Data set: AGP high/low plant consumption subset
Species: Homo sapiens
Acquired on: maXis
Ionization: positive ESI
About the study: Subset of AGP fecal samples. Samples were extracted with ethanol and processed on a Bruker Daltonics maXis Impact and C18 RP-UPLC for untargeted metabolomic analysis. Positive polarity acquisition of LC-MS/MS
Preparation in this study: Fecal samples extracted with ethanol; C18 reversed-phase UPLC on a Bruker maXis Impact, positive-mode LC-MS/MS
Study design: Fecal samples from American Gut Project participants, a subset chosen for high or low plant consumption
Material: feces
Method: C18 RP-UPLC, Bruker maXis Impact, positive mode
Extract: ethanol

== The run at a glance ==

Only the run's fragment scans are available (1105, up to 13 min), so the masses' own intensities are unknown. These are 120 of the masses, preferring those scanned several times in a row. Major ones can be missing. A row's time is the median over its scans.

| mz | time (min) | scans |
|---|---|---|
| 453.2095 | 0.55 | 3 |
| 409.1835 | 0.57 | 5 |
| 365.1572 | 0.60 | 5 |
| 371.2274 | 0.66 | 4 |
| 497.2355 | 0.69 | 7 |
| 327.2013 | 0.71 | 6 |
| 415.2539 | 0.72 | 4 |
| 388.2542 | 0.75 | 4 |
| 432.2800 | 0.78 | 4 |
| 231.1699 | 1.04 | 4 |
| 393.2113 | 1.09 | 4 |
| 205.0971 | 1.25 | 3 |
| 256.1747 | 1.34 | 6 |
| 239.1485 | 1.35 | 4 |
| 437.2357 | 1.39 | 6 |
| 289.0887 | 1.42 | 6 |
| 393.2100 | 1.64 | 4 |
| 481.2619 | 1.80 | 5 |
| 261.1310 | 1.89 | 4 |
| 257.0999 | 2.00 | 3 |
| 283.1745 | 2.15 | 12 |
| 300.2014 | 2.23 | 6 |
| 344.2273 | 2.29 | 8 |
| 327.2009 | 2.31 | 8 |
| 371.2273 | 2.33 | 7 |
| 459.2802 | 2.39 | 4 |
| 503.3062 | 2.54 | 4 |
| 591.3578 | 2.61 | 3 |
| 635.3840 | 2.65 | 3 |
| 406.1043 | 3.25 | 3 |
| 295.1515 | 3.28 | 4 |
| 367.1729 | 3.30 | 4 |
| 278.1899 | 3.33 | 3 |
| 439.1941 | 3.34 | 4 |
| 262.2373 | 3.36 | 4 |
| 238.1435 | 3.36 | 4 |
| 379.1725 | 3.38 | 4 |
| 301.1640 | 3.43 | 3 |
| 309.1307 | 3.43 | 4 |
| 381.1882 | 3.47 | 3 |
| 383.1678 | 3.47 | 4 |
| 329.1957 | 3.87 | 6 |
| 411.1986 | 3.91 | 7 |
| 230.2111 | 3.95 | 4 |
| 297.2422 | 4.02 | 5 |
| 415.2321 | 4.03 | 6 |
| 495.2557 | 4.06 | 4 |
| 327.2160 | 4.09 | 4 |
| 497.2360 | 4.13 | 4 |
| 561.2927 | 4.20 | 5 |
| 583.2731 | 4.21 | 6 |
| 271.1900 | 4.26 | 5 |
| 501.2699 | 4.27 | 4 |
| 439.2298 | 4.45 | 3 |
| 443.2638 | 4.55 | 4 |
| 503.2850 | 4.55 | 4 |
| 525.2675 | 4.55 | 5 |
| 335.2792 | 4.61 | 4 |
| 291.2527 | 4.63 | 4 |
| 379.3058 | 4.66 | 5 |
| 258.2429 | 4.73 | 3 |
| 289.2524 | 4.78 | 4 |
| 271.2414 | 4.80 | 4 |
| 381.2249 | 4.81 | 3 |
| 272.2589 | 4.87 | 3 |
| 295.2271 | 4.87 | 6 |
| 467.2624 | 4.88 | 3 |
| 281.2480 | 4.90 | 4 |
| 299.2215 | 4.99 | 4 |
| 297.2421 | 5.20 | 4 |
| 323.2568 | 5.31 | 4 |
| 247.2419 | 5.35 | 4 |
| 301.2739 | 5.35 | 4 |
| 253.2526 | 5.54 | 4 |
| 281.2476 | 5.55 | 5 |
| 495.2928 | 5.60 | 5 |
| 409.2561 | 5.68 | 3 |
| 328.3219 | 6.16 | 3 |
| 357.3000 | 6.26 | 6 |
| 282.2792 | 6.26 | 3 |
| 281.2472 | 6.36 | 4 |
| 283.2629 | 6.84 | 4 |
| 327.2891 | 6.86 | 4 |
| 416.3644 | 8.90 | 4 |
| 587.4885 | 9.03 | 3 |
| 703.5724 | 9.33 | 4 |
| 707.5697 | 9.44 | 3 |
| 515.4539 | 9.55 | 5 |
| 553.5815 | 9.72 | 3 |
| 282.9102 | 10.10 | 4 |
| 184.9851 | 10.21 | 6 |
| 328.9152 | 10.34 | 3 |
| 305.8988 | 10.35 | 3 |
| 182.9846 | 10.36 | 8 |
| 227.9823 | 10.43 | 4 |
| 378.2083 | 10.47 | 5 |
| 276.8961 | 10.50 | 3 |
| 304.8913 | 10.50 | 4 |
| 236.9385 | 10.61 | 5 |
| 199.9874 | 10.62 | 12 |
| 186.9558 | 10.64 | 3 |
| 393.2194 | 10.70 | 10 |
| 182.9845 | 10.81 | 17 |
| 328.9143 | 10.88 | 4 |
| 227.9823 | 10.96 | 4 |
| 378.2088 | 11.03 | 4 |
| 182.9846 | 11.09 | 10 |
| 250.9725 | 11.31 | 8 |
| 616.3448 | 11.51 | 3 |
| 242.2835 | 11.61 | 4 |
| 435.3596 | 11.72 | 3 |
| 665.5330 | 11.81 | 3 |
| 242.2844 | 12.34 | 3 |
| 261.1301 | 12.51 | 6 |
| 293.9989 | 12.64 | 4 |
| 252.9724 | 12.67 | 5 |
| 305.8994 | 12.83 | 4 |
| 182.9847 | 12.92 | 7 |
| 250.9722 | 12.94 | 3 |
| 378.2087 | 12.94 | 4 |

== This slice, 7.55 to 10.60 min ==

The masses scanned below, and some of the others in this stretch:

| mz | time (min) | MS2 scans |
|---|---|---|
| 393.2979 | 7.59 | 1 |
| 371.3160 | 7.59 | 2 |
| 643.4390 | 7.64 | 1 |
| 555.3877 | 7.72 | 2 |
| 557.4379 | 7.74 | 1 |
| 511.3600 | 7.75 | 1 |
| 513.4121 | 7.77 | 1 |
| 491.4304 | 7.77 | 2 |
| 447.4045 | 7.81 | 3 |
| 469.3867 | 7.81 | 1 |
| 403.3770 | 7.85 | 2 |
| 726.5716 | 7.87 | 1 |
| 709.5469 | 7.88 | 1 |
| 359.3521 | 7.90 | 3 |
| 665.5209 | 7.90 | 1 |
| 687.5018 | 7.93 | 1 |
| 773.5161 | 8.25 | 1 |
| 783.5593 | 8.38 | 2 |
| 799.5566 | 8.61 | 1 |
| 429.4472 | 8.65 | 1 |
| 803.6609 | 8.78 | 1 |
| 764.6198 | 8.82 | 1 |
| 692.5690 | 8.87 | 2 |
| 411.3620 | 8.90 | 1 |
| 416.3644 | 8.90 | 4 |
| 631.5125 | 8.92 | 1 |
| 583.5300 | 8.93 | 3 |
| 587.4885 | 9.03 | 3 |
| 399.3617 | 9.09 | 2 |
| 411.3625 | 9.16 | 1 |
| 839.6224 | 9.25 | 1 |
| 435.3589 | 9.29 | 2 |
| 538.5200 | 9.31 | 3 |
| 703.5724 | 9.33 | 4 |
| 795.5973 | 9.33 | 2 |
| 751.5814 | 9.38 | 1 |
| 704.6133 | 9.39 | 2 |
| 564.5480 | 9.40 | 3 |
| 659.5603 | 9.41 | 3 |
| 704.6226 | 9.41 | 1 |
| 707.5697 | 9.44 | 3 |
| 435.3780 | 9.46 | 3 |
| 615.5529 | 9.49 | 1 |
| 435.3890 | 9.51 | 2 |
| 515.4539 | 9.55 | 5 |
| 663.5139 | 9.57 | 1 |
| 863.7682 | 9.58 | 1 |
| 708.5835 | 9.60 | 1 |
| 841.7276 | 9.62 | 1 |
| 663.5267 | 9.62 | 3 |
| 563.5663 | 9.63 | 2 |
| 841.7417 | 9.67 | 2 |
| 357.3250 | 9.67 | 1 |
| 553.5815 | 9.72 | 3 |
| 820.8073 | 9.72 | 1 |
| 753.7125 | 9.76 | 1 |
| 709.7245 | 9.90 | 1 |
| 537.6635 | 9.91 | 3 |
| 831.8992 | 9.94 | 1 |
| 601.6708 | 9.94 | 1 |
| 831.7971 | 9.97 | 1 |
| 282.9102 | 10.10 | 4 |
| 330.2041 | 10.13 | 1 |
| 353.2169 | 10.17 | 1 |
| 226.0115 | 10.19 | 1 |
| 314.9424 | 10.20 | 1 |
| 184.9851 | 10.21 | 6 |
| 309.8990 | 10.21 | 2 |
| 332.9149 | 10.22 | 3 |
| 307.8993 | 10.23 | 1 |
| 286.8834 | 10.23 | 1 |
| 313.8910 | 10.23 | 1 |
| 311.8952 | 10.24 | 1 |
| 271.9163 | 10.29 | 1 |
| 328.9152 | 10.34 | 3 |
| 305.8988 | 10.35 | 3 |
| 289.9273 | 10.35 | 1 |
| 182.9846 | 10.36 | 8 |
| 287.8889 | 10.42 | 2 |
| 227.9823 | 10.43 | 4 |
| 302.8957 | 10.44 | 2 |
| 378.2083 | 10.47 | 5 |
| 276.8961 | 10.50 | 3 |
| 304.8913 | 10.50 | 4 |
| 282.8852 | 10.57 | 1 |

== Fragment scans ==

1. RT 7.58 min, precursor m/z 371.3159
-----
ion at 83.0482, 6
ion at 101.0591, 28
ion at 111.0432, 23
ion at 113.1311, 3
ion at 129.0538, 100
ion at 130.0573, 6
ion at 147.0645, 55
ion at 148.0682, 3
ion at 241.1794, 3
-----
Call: Neutral formula C22H42O4 ([M+H]+); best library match Di(2-ethylhexyl) adipate, SMILES O=C(CCCCC(=O)OCC(CC)CCCC)OCC(CC)CCCC. Class: Lipids and lipid-like molecules / Fatty Acyls.
Peaks:
- m/z 101.0591 C5H9O2+
- m/z 111.0432 C6H7O2+
- m/z 129.0538 C6H9O3+
- m/z 147.0645 C6H11O4+

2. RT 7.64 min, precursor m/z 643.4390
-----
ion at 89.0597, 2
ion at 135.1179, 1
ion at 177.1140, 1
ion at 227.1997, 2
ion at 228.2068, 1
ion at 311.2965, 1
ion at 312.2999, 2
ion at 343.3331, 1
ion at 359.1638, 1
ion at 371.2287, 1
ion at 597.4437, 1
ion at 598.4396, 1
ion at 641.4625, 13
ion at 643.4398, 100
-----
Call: No confident formula. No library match.

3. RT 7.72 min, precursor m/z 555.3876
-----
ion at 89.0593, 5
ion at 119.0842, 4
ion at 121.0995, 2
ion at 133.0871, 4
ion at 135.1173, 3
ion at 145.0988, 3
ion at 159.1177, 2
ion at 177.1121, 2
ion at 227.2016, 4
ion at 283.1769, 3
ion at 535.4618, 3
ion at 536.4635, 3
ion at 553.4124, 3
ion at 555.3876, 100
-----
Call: By mass alone: 89.0593 C4H9O2+. No confident formula. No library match.

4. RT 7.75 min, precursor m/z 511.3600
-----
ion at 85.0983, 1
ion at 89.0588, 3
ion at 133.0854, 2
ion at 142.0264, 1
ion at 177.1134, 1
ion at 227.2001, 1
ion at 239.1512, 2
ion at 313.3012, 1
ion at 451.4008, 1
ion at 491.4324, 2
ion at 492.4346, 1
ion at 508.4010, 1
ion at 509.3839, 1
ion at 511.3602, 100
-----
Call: By mass alone: 133.0854 C6H13O3+, 89.0588 C4H9O2+. No confident formula. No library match.

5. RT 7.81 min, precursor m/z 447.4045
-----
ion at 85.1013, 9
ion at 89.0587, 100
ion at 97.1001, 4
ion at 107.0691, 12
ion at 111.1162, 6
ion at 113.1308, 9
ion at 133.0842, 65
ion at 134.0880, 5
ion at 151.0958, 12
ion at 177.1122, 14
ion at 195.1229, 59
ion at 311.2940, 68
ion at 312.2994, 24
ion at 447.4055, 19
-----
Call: [M+H]+ of C26H54O5; a weak lead is 2-[2-[2-(2-octadecoxyethoxy)ethoxy]ethoxy]ethanol, CCCCCCCCCCCCCCCCCCOCCOCCOCCOCCO or something close to it. Confidence 0.68. Class: Organooxygen compounds.
Peaks:
- m/z 85.1013 C6H13+
- m/z 107.0691 C4H11O3+
- m/z 111.1162 C8H15+
- m/z 113.1308 C8H17+
- m/z 151.0958 C6H15O4+
- m/z 447.4055 C26H55O5+ (precursor)

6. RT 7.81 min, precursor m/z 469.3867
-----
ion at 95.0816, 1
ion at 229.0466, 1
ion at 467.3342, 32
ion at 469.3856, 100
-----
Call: Comes out with scan 5, and the two masses fit one molecule, C26H54O5, as [M+H]+ there and [M+Na]+ here. So this ion is probably C26H54NaO5+.

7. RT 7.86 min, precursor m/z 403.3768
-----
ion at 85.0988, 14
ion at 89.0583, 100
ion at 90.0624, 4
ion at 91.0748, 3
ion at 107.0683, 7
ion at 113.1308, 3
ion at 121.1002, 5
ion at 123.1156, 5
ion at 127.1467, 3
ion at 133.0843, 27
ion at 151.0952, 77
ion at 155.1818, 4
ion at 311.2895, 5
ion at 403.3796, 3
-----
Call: C24H51O4+; most likely C24H50O4 as [M+H]+. No structure assigned. Confidence 0.92. Class: Organooxygen compounds. A better scan would help confirm this.
Structure candidates for C24H50O4 [M+H]+, most likely first:
- 2-[2-(2-octadecoxyethoxy)ethoxy]ethanol, CCCCCCCCCCCCCCCCCCOCCOCCOCCO, p=0.45
- something else, p=0.55
Peaks:
- m/z 121.1002 C9H13+
- m/z 123.1156 C9H15+
- m/z 151.0952 C6H15O4+
- m/z 403.3796 C24H51O4+ (precursor)

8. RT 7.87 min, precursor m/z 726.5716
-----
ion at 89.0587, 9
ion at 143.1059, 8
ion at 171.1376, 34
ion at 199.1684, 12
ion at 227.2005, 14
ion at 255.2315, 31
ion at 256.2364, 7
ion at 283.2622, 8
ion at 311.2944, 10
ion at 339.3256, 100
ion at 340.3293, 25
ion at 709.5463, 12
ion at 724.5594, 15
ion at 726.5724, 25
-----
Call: By mass alone: 143.1059 C8H15O2+, 89.0587 C4H9O2+. No confident formula. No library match.

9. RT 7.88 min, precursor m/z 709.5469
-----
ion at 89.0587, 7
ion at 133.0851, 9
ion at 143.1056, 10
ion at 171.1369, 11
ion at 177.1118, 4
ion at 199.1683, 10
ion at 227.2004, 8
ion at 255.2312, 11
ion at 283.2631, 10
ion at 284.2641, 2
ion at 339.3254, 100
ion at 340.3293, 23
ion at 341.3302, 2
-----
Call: By mass alone: 171.1369 C10H19O2+, 143.1056 C8H15O2+, 133.0851 C6H13O3+, 89.0587 C4H9O2+. No confident formula. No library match.

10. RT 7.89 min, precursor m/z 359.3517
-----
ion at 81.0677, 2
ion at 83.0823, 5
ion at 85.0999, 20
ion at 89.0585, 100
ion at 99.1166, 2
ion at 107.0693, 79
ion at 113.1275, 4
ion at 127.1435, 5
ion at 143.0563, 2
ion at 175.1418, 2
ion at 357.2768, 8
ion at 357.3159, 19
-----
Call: C22H47O3+; most likely C22H46O3 as [M+H]+. No structure assigned. Confidence 0.96.
Structure candidates for C22H46O3 [M+H]+, most likely first:
- 2-(2-octadecoxyethoxy)ethanol, CCCCCCCCCCCCCCCCCCOCCOCCO, p=0.42
- 2-[2-(16-methylheptadecoxy)ethoxy]ethanol, CC(C)CCCCCCCCCCCCCCCOCCOCCO, p=0.06
- something else, p=0.52
Peaks:
- m/z 85.0999 C6H13+
- m/z 107.0693 C4H11O3+

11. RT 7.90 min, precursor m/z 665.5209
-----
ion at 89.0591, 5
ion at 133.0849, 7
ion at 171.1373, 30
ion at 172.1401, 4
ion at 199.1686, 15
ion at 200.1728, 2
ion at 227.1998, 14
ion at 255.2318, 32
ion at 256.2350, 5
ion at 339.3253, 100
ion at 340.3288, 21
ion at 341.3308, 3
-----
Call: Tentative composition C36H73O10+.

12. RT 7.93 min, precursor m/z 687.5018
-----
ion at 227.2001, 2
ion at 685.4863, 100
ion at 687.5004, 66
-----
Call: Tentative composition C36H72NaO10+. Another ion of the same compound would help confirm this.

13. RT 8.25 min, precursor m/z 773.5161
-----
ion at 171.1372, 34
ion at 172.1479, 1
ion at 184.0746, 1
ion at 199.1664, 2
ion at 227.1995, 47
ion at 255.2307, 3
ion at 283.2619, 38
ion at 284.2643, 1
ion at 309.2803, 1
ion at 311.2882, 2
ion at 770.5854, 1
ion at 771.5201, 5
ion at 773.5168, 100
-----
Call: Tentative composition C40H78KO11+. Another ion of the same compound would help confirm this. Confidence 0.62.
Peaks:
- m/z 171.1372 C10H19O2+
- m/z 227.1995 C14H27O2+
- m/z 255.2307 C16H31O2+
- m/z 283.2619 C18H35O2+
- m/z 773.5168 C40H78KO11+ (precursor)

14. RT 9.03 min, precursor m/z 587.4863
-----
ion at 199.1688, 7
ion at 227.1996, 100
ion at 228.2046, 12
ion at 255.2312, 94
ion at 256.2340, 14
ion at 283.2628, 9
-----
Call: Tentative composition C34H67O7+.

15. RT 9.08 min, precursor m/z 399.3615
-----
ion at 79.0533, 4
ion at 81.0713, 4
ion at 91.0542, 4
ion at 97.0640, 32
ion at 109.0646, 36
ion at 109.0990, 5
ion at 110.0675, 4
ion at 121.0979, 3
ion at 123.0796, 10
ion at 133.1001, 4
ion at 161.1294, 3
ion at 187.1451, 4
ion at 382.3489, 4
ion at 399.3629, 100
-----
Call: Tentative formulas, best first: C28H47O+, score 0.86. If C28H47O+: fragments: 133.1001 C10H13+, 123.0796 C8H11O+, 109.0646 C7H9O+, 97.0640 C6H9O+, 91.0542 C7H7+, 79.0533 C6H7+. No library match.

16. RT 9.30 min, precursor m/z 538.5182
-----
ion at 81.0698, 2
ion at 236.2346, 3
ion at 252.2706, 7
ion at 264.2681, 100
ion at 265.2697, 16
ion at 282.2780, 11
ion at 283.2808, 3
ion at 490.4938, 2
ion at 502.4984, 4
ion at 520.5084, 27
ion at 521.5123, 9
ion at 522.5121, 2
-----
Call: ceramide; Cer 18:1;O2/16:0; C34H67NO3; [M+H]+. Double-bond positions are not determined.
Peaks:
- m/z 282.2780 C18H36NO+

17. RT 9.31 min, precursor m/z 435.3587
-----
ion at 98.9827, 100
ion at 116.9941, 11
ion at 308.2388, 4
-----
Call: C24H52O4P+; most likely C24H51O4P as [M+H]+. No structure assigned. Confidence 0.72. Class: Organic phosphoric acids and derivatives. A better scan would help confirm this.
Structure candidates for C24H51O4P [M+H]+, most likely first:
- didodecyl hydrogen phosphate, CCCCCCCCCCCCOP(=O)(O)OCCCCCCCCCCCC, p=0.21
- dodecyl dihexyl phosphate, CCCCCCCCCCCCOP(=O)(OCCCCCC)OCCCCCC, p=0.07
- Tris(2-ethylhexyl)phosphate, CCCCC(CC)COP(=O)(OCC(CC)CCCC)OCC(CC)CCCC, p=0.03
- bis(2-butyloctyl) hydrogen phosphate, CCCCCCC(CCCC)COP(=O)(O)OCC(CCCC)CCCCCC, p=0.03
- something else, p=0.66
Peaks:
- m/z 98.9827 H4O4P+

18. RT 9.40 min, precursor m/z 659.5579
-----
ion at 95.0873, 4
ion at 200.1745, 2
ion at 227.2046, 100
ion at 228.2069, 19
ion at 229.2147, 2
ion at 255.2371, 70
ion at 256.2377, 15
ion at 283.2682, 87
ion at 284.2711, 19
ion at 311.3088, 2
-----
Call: Tentative composition C40H76NaO5+. Another ion of the same compound would help confirm this. Some main peaks are unassigned, so the spectrum may be mixed.

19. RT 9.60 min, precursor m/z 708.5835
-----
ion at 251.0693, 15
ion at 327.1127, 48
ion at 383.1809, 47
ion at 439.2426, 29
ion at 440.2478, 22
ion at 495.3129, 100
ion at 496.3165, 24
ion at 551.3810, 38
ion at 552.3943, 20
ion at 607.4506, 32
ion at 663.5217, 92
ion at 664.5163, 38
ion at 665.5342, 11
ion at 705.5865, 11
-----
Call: Precursor loses C2H7N to 663.5217. No confident formula. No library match.

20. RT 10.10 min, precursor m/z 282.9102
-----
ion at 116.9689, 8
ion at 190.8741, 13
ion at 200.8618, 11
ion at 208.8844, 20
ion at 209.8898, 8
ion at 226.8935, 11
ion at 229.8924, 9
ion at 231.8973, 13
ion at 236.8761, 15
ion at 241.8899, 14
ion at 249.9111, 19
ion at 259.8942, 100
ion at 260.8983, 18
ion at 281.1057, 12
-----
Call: Likely inorganic or metal-containing ion. Confidence 0.65.

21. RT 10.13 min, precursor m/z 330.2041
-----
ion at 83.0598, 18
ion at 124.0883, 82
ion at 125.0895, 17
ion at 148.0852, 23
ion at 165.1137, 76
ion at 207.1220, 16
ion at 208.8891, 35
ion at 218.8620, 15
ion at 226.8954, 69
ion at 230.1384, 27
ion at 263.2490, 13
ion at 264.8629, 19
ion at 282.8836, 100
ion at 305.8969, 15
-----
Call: By mass alone: 83.0598 C4H7N2+. No confident formula. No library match.

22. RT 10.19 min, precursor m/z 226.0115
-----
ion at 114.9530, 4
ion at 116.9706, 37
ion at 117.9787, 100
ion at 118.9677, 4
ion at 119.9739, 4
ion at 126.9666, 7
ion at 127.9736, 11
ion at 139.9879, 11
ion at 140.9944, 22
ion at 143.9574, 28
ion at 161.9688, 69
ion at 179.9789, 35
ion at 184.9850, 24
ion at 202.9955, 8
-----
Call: Likely inorganic or metal-containing ion. Confidence 0.80.

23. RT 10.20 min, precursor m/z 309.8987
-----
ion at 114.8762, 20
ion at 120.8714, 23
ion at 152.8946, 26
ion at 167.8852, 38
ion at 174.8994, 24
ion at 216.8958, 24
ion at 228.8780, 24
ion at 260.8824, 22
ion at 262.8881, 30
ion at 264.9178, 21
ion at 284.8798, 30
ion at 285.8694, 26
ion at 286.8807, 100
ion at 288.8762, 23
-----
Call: Likely inorganic or metal-containing ion. Confidence 0.65.

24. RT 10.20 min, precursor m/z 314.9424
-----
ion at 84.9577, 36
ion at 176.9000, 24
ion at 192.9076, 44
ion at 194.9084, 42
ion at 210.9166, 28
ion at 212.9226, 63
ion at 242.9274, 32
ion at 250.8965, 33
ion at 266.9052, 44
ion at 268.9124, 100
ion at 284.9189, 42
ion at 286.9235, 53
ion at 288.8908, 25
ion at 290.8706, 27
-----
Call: Likely inorganic or metal-containing ion. Confidence 0.65.

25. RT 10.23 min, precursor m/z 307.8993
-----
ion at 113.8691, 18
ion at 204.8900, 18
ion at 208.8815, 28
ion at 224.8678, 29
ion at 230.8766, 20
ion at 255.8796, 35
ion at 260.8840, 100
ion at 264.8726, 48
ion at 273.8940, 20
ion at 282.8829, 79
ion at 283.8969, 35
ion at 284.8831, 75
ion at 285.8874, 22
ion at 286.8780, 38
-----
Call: Likely inorganic or metal-containing ion. Confidence 0.65.

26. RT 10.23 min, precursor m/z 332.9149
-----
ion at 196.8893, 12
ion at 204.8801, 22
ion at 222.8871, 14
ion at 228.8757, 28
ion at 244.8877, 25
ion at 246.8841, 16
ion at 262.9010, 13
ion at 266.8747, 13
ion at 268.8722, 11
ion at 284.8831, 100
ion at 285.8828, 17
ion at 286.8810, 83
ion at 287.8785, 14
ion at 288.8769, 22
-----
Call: Likely inorganic or metal-containing ion. Confidence 0.80.

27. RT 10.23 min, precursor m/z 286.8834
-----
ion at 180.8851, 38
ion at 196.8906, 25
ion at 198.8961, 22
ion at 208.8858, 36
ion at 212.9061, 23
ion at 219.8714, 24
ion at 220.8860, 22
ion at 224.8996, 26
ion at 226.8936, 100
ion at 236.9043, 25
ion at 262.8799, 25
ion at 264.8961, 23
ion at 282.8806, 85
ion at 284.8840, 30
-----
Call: Likely inorganic or metal-containing ion. Confidence 0.65.

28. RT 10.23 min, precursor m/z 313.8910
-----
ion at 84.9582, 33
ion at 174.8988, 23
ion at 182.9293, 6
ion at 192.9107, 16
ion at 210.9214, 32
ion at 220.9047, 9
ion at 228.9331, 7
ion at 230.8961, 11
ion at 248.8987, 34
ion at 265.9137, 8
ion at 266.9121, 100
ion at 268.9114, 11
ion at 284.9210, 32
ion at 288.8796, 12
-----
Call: Likely inorganic or metal-containing ion. Confidence 0.80.

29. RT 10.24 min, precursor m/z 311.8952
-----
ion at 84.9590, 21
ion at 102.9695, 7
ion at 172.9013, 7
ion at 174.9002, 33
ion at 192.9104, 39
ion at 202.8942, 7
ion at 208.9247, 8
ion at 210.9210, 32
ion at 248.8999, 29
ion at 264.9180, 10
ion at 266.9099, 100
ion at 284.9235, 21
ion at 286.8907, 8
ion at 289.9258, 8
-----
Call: Likely inorganic or metal-containing ion. Confidence 0.80.

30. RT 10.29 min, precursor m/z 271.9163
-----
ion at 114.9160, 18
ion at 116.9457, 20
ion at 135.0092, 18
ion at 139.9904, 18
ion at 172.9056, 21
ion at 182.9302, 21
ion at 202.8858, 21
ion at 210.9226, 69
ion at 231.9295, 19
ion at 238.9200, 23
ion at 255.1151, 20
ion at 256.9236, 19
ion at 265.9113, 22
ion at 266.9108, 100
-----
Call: Likely inorganic or metal-containing ion. Confidence 0.65.

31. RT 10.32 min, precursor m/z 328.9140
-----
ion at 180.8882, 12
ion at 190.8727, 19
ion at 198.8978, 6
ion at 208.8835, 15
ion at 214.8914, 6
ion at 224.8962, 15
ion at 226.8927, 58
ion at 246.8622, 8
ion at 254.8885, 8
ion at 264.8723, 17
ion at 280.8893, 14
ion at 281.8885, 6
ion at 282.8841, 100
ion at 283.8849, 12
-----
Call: Likely inorganic or metal-containing ion. Confidence 0.80.

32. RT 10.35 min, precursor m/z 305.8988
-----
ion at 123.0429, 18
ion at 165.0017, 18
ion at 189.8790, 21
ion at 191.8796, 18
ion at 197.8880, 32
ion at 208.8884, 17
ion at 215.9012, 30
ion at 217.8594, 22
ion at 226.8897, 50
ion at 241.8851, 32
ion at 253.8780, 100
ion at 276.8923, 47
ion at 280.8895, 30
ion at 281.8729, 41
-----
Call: Likely inorganic or metal-containing ion. Confidence 0.65.

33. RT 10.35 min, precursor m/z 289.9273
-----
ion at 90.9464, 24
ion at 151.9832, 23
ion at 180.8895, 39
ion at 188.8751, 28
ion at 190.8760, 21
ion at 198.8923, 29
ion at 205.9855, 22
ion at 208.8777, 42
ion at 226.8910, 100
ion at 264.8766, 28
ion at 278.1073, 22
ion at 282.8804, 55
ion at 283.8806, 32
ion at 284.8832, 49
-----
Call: Likely inorganic or metal-containing ion. Confidence 0.65.

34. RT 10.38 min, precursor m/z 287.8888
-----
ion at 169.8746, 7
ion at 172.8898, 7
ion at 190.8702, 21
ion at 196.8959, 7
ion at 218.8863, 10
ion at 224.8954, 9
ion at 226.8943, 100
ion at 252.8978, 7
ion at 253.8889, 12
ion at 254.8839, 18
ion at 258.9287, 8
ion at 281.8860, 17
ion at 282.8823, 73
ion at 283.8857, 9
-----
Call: Likely inorganic or metal-containing ion. Confidence 0.65.

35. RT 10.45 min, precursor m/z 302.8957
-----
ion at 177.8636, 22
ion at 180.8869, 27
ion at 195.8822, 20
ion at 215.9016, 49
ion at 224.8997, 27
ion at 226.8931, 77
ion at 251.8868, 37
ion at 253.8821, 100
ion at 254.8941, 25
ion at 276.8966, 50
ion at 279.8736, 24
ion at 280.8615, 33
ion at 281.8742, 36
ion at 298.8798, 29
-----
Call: Likely inorganic or metal-containing ion. Confidence 0.65.

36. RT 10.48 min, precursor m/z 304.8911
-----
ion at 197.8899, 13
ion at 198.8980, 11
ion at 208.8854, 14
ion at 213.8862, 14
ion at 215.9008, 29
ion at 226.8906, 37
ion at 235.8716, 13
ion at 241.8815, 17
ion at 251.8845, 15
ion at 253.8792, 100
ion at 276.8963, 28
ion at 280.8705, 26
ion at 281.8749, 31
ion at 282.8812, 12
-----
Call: Likely inorganic or metal-containing ion. Confidence 0.80.

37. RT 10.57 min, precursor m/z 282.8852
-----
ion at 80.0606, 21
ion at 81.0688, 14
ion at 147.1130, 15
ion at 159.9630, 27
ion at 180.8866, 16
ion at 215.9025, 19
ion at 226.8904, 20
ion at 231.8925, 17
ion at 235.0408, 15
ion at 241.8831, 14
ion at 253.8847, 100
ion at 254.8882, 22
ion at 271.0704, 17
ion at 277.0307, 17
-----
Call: Likely inorganic or metal-containing ion. Confidence 0.65.

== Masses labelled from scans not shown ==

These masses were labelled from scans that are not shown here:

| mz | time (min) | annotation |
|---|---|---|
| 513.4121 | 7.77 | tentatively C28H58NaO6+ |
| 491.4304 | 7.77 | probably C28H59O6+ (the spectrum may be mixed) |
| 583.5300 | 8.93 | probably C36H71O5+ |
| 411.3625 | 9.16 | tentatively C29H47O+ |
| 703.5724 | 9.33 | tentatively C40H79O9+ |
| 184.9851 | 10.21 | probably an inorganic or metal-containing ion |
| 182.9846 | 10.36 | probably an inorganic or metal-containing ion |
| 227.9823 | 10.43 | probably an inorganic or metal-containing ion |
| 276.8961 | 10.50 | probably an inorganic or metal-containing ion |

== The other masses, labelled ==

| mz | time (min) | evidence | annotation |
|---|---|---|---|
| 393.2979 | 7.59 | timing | probably [M+Na]+ of the molecule that gives 371.3160 (putatively Di(2-ethylhexyl) adipate), usually a lab contaminant |
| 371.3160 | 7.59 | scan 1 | putatively Di(2-ethylhexyl) adipate, C22H42O4 [M+H]+, usually a lab contaminant |
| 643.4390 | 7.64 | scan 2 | unassigned |
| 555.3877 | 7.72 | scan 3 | unassigned |
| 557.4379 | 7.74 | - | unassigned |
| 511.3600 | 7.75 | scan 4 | unassigned |
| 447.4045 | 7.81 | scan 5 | tentatively 2-[2-[2-(2-octadecoxyethoxy)ethoxy]ethoxy]ethanol or an isomer, C26H54O5 [M+H]+, usually a lab contaminant |
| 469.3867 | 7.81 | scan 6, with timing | probably [M+Na]+ of the molecule that gives 447.4045 (C26H54O5), usually a lab contaminant |
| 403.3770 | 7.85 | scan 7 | probably C24H50O4 [M+H]+ |
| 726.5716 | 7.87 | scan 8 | unassigned |
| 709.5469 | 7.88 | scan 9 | unassigned |
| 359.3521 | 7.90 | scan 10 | probably C22H46O3 [M+H]+ |
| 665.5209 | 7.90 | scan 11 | tentatively C36H73O10+ |
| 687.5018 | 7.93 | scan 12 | tentatively C36H72NaO10+ |
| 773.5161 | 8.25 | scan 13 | tentatively C40H78KO11+ |
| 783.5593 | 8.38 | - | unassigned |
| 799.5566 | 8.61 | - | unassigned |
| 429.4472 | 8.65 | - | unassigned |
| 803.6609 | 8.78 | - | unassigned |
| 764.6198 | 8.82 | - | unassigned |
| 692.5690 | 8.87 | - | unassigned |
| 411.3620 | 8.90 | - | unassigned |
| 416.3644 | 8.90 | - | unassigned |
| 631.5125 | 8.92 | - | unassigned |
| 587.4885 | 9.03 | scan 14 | tentatively C34H67O7+ |
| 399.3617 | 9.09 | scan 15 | unassigned |
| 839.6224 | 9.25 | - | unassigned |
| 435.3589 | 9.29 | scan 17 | probably C24H51O4P [M+H]+ |
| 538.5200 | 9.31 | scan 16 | Cer 18:1;O2/16:0, C34H67NO3 [M+H]+ |
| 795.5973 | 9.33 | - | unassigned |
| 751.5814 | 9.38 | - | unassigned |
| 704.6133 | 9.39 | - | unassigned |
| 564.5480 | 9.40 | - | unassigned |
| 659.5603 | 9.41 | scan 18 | tentatively C40H76NaO5+ (the spectrum may be mixed) |
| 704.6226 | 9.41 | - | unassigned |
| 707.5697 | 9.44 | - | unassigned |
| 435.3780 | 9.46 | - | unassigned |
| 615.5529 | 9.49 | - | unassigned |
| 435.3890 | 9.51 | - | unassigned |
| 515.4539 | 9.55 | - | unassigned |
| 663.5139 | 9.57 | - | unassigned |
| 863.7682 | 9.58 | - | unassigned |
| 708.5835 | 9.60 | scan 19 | unassigned |
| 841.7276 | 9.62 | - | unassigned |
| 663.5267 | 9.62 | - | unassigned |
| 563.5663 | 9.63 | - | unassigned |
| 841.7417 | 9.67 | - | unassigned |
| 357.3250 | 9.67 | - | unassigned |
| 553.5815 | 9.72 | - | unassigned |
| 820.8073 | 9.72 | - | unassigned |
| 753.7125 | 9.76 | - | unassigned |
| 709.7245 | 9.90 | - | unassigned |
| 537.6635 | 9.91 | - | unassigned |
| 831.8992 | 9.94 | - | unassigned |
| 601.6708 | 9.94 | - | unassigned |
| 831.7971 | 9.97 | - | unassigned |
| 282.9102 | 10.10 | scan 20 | probably an inorganic or metal-containing ion |
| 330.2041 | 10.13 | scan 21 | unassigned |
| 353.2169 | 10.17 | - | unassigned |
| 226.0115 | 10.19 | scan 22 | probably an inorganic or metal-containing ion |
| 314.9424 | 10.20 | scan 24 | probably an inorganic or metal-containing ion |
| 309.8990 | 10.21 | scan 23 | probably an inorganic or metal-containing ion |
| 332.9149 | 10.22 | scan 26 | probably an inorganic or metal-containing ion |
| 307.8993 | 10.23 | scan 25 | probably an inorganic or metal-containing ion |
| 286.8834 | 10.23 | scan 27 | probably an inorganic or metal-containing ion |
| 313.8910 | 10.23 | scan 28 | probably an inorganic or metal-containing ion |
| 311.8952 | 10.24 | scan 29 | probably an inorganic or metal-containing ion |
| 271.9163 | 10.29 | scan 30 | probably an inorganic or metal-containing ion |
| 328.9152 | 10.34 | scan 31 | probably an inorganic or metal-containing ion |
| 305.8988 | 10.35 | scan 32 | probably an inorganic or metal-containing ion |
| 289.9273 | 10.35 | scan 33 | probably an inorganic or metal-containing ion |
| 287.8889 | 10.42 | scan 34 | probably an inorganic or metal-containing ion |
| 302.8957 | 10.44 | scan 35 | probably an inorganic or metal-containing ion |
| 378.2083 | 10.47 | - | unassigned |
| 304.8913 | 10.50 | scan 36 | probably an inorganic or metal-containing ion |
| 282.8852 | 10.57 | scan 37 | probably an inorganic or metal-containing ion |

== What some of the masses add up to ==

- At 7.59 min, 2 masses probably come from one molecule, putatively Di(2-ethylhexyl) adipate (C22H42O4), usually a lab contaminant: 371.3160 [M+H]+ and 393.2979 [M+Na]+.
- At 7.81 min, 2 masses probably come from one molecule, tentatively 2-[2-[2-(2-octadecoxyethoxy)ethoxy]ethoxy]ethanol or an isomer (C26H54O5), usually a lab contaminant: 447.4045 [M+H]+ and 469.3867 [M+Na]+.